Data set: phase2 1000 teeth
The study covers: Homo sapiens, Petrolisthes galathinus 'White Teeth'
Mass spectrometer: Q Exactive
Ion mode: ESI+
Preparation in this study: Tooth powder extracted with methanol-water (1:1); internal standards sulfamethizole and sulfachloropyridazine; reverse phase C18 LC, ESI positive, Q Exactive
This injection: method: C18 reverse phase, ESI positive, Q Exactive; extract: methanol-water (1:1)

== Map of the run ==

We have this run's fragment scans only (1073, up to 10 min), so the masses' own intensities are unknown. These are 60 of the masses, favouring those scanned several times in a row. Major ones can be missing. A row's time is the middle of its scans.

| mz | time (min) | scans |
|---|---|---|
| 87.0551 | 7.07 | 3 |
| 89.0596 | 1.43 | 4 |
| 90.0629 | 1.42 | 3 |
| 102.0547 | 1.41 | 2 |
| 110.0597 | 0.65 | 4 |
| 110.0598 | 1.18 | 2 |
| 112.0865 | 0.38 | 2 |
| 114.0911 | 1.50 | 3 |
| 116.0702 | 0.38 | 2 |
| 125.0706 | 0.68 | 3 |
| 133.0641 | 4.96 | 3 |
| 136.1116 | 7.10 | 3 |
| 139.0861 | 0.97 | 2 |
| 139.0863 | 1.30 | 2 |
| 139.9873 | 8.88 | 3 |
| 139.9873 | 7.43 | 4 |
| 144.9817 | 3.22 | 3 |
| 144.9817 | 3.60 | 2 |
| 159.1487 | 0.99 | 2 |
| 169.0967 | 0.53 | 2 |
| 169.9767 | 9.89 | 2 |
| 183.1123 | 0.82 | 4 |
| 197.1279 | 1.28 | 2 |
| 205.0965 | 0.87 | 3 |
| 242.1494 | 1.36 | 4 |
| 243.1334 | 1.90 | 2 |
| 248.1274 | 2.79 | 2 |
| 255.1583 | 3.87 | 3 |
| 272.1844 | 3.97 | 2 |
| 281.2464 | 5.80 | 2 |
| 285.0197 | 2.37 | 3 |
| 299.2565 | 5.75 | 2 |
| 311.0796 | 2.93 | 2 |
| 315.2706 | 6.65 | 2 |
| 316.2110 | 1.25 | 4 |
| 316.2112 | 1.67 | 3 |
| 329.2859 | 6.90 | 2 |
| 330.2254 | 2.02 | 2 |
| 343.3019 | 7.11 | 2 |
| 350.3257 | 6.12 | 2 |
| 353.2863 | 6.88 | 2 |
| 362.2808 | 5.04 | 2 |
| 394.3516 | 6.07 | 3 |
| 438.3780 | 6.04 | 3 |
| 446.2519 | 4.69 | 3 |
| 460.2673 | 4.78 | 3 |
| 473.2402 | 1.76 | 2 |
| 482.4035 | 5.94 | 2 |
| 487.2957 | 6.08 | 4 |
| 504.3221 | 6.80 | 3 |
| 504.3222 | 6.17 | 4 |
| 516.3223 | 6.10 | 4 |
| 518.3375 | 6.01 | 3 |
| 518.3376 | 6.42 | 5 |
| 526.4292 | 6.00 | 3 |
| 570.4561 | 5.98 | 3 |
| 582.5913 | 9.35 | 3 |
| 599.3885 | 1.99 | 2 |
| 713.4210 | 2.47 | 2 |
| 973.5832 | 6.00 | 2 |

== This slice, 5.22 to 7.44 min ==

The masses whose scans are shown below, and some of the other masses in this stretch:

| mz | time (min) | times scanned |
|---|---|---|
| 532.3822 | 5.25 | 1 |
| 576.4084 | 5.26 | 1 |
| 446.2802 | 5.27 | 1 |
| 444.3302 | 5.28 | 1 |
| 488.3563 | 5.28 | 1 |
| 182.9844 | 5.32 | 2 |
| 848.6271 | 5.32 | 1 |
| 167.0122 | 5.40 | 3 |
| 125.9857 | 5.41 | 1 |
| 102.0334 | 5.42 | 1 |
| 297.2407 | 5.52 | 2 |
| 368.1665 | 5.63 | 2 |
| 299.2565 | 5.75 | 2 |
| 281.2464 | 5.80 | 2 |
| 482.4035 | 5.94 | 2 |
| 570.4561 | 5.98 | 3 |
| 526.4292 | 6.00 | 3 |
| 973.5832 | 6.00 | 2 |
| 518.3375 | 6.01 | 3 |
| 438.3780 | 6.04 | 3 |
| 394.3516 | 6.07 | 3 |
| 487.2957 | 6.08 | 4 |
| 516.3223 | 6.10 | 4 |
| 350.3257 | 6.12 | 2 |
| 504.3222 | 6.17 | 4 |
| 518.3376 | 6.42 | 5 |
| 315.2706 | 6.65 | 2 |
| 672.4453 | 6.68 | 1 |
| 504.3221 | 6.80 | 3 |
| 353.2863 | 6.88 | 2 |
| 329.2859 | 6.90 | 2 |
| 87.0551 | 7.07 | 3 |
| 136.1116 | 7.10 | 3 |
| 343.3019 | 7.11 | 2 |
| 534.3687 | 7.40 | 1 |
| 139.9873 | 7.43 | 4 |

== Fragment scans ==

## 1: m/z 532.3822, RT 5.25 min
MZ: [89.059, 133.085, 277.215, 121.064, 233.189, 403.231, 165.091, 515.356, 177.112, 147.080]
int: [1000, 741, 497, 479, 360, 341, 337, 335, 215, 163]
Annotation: Likely CC(C)(C)CC(C)(C)c1ccc(OCCOCCOCCOCCOCCOCCOCCO)cc1 (C28H50O8, [M+NH4]+). (p = 0.75). Likely class: Benzene and substituted derivatives.
Possible structures for C28H50O8 [M+NH4]+ (probability):
CC(C)(C)CC(C)(C)c1ccc(OCCOCCOCCOCCOCCOCCOCCO)cc1 (75%)
something else (25%)
Peak assignments:
515.356 C28H51O8+ loss of NH3
403.231 C20H35O8+ (*c1ccc(OCCOCCOCCOCCOCCOCCOCCO)cc1)
277.215 C18H29O2+ (*CCOCCOc1ccc(C(C)(C)CC(C)(C)C)cc1)
233.189 C16H25O+ (*CCOc1ccc(C(C)(C)CC(C)(C)C)cc1)
165.091 C10H13O2+
147.080 C10H11O+
121.064 C8H9O+

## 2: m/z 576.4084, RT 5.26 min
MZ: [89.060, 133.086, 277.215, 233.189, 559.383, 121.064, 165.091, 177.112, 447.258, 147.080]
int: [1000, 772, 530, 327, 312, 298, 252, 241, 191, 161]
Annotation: Tentatively Anapoe-X-114, CC(C)(C)CC(C)(C)c1ccc(OCCOCCOCCOCCOCCOCCOCCOCCO)cc1 (C30H54O9, [M+NH4]+). (p = 0.53).
Possible structures for C30H54O9 [M+NH4]+ (probability):
Anapoe-X-114, CC(C)(C)CC(C)(C)c1ccc(OCCOCCOCCOCCOCCOCCOCCOCCO)cc1 (53%)
CCCCCCCCc1ccc(OCCOCCOCCOCCOCCOCCOCCOCCO)cc1 (11%)
something else (36%)
Peak assignments:
559.383 C30H55O9+ loss of NH3
447.258 C22H39O9+
277.215 C18H29O2+
233.189 C16H25O+
177.112 C8H17O4+
165.091 C10H13O2+
147.080 C10H11O+
133.086 C6H13O3+
121.064 C8H9O+
89.060 C4H9O2+

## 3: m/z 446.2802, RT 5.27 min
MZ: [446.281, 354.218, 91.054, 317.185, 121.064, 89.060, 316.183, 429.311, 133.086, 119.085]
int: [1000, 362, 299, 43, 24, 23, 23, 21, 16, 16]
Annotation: Tentatively Strepthonium A, CC(C)(C)CC(C)(C)c1ccc(OCCOCC[N+](C)(C)Cc2ccccc2)c(Cl)c1 (C27H41ClNO2, [M]+). (p = 0.62). Likely class: Benzene and substituted derivatives.
Possible structures for C27H41ClNO2 [M]+ (probability):
Strepthonium A, CC(C)(C)CC(C)(C)c1ccc(OCCOCC[N+](C)(C)Cc2ccccc2)c(Cl)c1 (62%)
something else (38%)
Peak assignments:
446.281 precursor
354.218 C20H33ClNO2+ loss of C7H8
316.183 C20H27ClN+
121.064 C8H9O+
119.085 C9H11+
91.054 C7H7+

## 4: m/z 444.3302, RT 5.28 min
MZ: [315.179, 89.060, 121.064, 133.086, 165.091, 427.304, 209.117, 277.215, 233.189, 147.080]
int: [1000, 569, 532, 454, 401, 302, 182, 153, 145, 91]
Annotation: Likely CC(C)(C)CC(C)(C)c1ccc(OCCOCCOCCOCCOCCO)cc1 (C24H42O6, [M+NH4]+). (p = 0.77). Likely class: Benzene and substituted derivatives.
Possible structures for C24H42O6 [M+NH4]+ (probability):
CC(C)(C)CC(C)(C)c1ccc(OCCOCCOCCOCCOCCO)cc1 (77%)
something else (23%)
Peak assignments:
427.304 C24H43O6+ loss of NH3
315.179 C16H27O6+ (*c1ccc(OCCOCCOCCOCCOCCO)cc1)
233.189 C16H25O+ (*CCOc1ccc(C(C)(C)CC(C)(C)C)cc1)
209.117 C12H17O3+
165.091 C10H13O2+
147.080 C10H11O+
121.064 C8H9O+

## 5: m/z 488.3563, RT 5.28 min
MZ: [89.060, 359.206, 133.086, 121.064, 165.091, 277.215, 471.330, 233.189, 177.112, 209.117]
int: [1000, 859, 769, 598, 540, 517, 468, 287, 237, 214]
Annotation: Likely CC(C)(C)CC(C)(C)c1ccc(OCCOCCOCCOCCOCCOCCO)cc1 (C26H46O7, [M+NH4]+). (p = 0.78). Likely class: Benzene and substituted derivatives.
Possible structures for C26H46O7 [M+NH4]+ (probability):
CC(C)(C)CC(C)(C)c1ccc(OCCOCCOCCOCCOCCOCCO)cc1 (78%)
something else (22%)
Peak assignments:
471.330 C26H47O7+ loss of NH3
359.206 C18H31O7+ (*c1ccc(OCCOCCOCCOCCOCCOCCO)cc1)
233.189 C16H25O+ (*CCOc1ccc(C(C)(C)CC(C)(C)C)cc1)
209.117 C12H17O3+
165.091 C10H13O2+
121.064 C8H9O+

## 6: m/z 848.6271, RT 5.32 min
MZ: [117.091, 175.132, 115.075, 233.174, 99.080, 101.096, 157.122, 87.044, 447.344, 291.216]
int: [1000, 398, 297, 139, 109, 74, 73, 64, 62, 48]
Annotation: Likely CC(O)COC(C)COC(C)COC(C)COC(C)COC(C)COC(C)COC(C)COC(C)COC(C)COC(C)COC(C)COC(C)COC(C)CO (C42H86O15, [M+NH4]+). (p = 0.78). Likely class: Organooxygen compounds.
Possible structures for C42H86O15 [M+NH4]+ (probability):
CC(O)COC(C)COC(C)COC(C)COC(C)COC(C)COC(C)COC(C)COC(C)COC(C)COC(C)COC(C)COC(C)COC(C)CO (78%)
something else (22%)
Peak assignments:
447.344 C28H47O4+
291.216 C15H31O5+
233.174 C12H25O4+
175.132 C9H19O3+
157.122 C9H17O2+
117.091 C6H13O2+
115.075 C6H11O2+
101.096 C6H13O+
99.080 C6H11O+
87.044 C4H7O2+

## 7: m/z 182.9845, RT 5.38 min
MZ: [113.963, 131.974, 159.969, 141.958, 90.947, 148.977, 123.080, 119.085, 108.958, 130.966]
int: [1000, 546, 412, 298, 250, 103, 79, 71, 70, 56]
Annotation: Likely inorganic or metal-containing ion. (p = 0.80)

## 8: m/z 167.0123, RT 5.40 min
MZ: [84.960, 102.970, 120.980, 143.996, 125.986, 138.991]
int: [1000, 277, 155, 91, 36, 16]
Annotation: Likely inorganic or metal-containing ion. (p = 0.80)

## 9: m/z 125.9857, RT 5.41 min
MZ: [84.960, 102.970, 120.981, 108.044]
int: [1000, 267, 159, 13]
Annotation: Likely calcium adduct ion: CaC3H4NO2+. (p = 0.65)

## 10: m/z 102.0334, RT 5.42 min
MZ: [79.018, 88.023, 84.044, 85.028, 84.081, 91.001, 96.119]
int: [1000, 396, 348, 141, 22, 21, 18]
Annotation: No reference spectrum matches. Formula: undetermined.

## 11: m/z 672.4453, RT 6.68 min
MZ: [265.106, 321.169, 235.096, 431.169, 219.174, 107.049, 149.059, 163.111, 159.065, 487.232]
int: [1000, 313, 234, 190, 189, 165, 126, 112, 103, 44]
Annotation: Ion C39H62NO8+, likely [M+NH4]+ of C39H58O8; structure open. (p = 0.90). Likely class: Benzene and substituted derivatives.
Peak assignments:
487.232 C27H35O8+
431.169 C23H27O8+
321.169 C18H25O5+
265.106 C14H17O5+
235.096 C13H15O4+
219.174 C15H23O+
163.111 C11H15O+
159.065 C7H11O4+
149.059 C9H9O2+
107.049 C7H7O+

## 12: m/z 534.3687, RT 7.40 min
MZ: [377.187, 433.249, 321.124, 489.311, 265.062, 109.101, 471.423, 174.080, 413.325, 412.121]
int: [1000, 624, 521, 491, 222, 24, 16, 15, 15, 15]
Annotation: Level 4: C31H52NO4P | [M+H]+.
Peak assignments:
489.311 C29H46O4P+ loss of C2H7N
433.249 C25H38O4P+
377.187 C21H30O4P+
321.124 C17H22O4P+
265.062 C13H14O4P+

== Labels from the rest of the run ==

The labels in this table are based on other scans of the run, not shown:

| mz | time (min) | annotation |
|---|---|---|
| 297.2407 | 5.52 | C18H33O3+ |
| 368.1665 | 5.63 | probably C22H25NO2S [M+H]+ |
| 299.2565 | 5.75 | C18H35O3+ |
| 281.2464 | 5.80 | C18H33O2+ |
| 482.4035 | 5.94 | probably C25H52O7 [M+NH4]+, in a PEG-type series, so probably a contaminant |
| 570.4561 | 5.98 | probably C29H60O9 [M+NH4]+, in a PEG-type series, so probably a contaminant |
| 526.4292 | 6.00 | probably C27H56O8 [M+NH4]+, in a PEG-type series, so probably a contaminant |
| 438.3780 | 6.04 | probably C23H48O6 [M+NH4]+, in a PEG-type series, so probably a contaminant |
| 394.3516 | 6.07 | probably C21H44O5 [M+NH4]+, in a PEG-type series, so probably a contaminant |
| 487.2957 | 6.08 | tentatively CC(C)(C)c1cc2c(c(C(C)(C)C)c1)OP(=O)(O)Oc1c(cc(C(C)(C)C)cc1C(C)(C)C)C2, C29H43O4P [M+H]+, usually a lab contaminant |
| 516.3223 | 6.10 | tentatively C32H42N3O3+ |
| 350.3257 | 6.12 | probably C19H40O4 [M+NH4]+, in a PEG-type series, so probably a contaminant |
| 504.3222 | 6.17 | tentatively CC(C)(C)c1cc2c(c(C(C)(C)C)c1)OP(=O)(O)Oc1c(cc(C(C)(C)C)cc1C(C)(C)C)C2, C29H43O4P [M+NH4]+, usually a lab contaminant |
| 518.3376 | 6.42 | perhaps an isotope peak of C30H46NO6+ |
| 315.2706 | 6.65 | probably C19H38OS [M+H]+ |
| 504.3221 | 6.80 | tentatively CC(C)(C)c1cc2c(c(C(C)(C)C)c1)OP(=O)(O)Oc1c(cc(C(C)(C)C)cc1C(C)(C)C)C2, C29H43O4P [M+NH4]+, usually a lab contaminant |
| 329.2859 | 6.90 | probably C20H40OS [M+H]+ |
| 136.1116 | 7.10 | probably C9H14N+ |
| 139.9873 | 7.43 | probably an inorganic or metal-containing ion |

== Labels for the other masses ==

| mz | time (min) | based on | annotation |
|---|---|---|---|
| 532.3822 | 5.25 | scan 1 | likely CC(C)(C)CC(C)(C)c1ccc(OCCOCCOCCOCCOCCOCCOCCO)cc1, C28H50O8 [M+NH4]+, usually a lab contaminant |
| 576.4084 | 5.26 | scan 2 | tentatively Anapoe-X-114, C30H54O9 [M+NH4]+, usually a lab contaminant |
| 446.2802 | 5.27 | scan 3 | tentatively Strepthonium A, C27H41ClNO2 [M]+ |
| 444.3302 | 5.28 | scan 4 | likely CC(C)(C)CC(C)(C)c1ccc(OCCOCCOCCOCCOCCO)cc1, C24H42O6 [M+NH4]+, usually a lab contaminant |
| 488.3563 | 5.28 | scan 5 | likely CC(C)(C)CC(C)(C)c1ccc(OCCOCCOCCOCCOCCOCCO)cc1, C26H46O7 [M+NH4]+, usually a lab contaminant |
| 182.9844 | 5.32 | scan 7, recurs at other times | probably an inorganic or metal-containing ion (perhaps background, or a peak's tail) |
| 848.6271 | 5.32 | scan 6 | likely CC(O)COC(C)COC(C)COC(C)COC(C)COC(C)COC(C)COC(C)COC(C)COC(C)COC(C)COC(C)COC(C)COC(C)CO, C42H86O15 [M+NH4]+, usually a lab contaminant |
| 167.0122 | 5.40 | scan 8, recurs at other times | probably an inorganic or metal-containing ion (perhaps background, or a peak's tail) |
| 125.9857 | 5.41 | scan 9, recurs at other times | probably a calcium adduct ion (perhaps background, or a peak's tail) |
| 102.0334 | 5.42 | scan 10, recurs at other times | unlabelled (perhaps background, or a peak's tail) |
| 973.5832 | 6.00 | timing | probably [2M+H]+ of the molecule that gives 487.2957 (C29H43O4P), usually a lab contaminant |
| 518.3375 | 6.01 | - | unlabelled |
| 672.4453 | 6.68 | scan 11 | probably C39H58O8 [M+NH4]+ |
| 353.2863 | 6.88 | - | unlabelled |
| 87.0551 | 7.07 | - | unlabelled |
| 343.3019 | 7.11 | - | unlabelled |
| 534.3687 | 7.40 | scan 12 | probably C31H52NO4P [M+H]+ |

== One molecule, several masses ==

- At 6.08 min, 2 masses probably come from one molecule, tentatively CC(C)(C)c1cc2c(c(C(C)(C)C)c1)OP(=O)(O)Oc1c(cc(C(C)(C)C)cc1C(C)(C)C)C2 (C29H43O4P), usually a lab contaminant: 487.2957 [M+H]+ and 973.5832 [2M+H]+.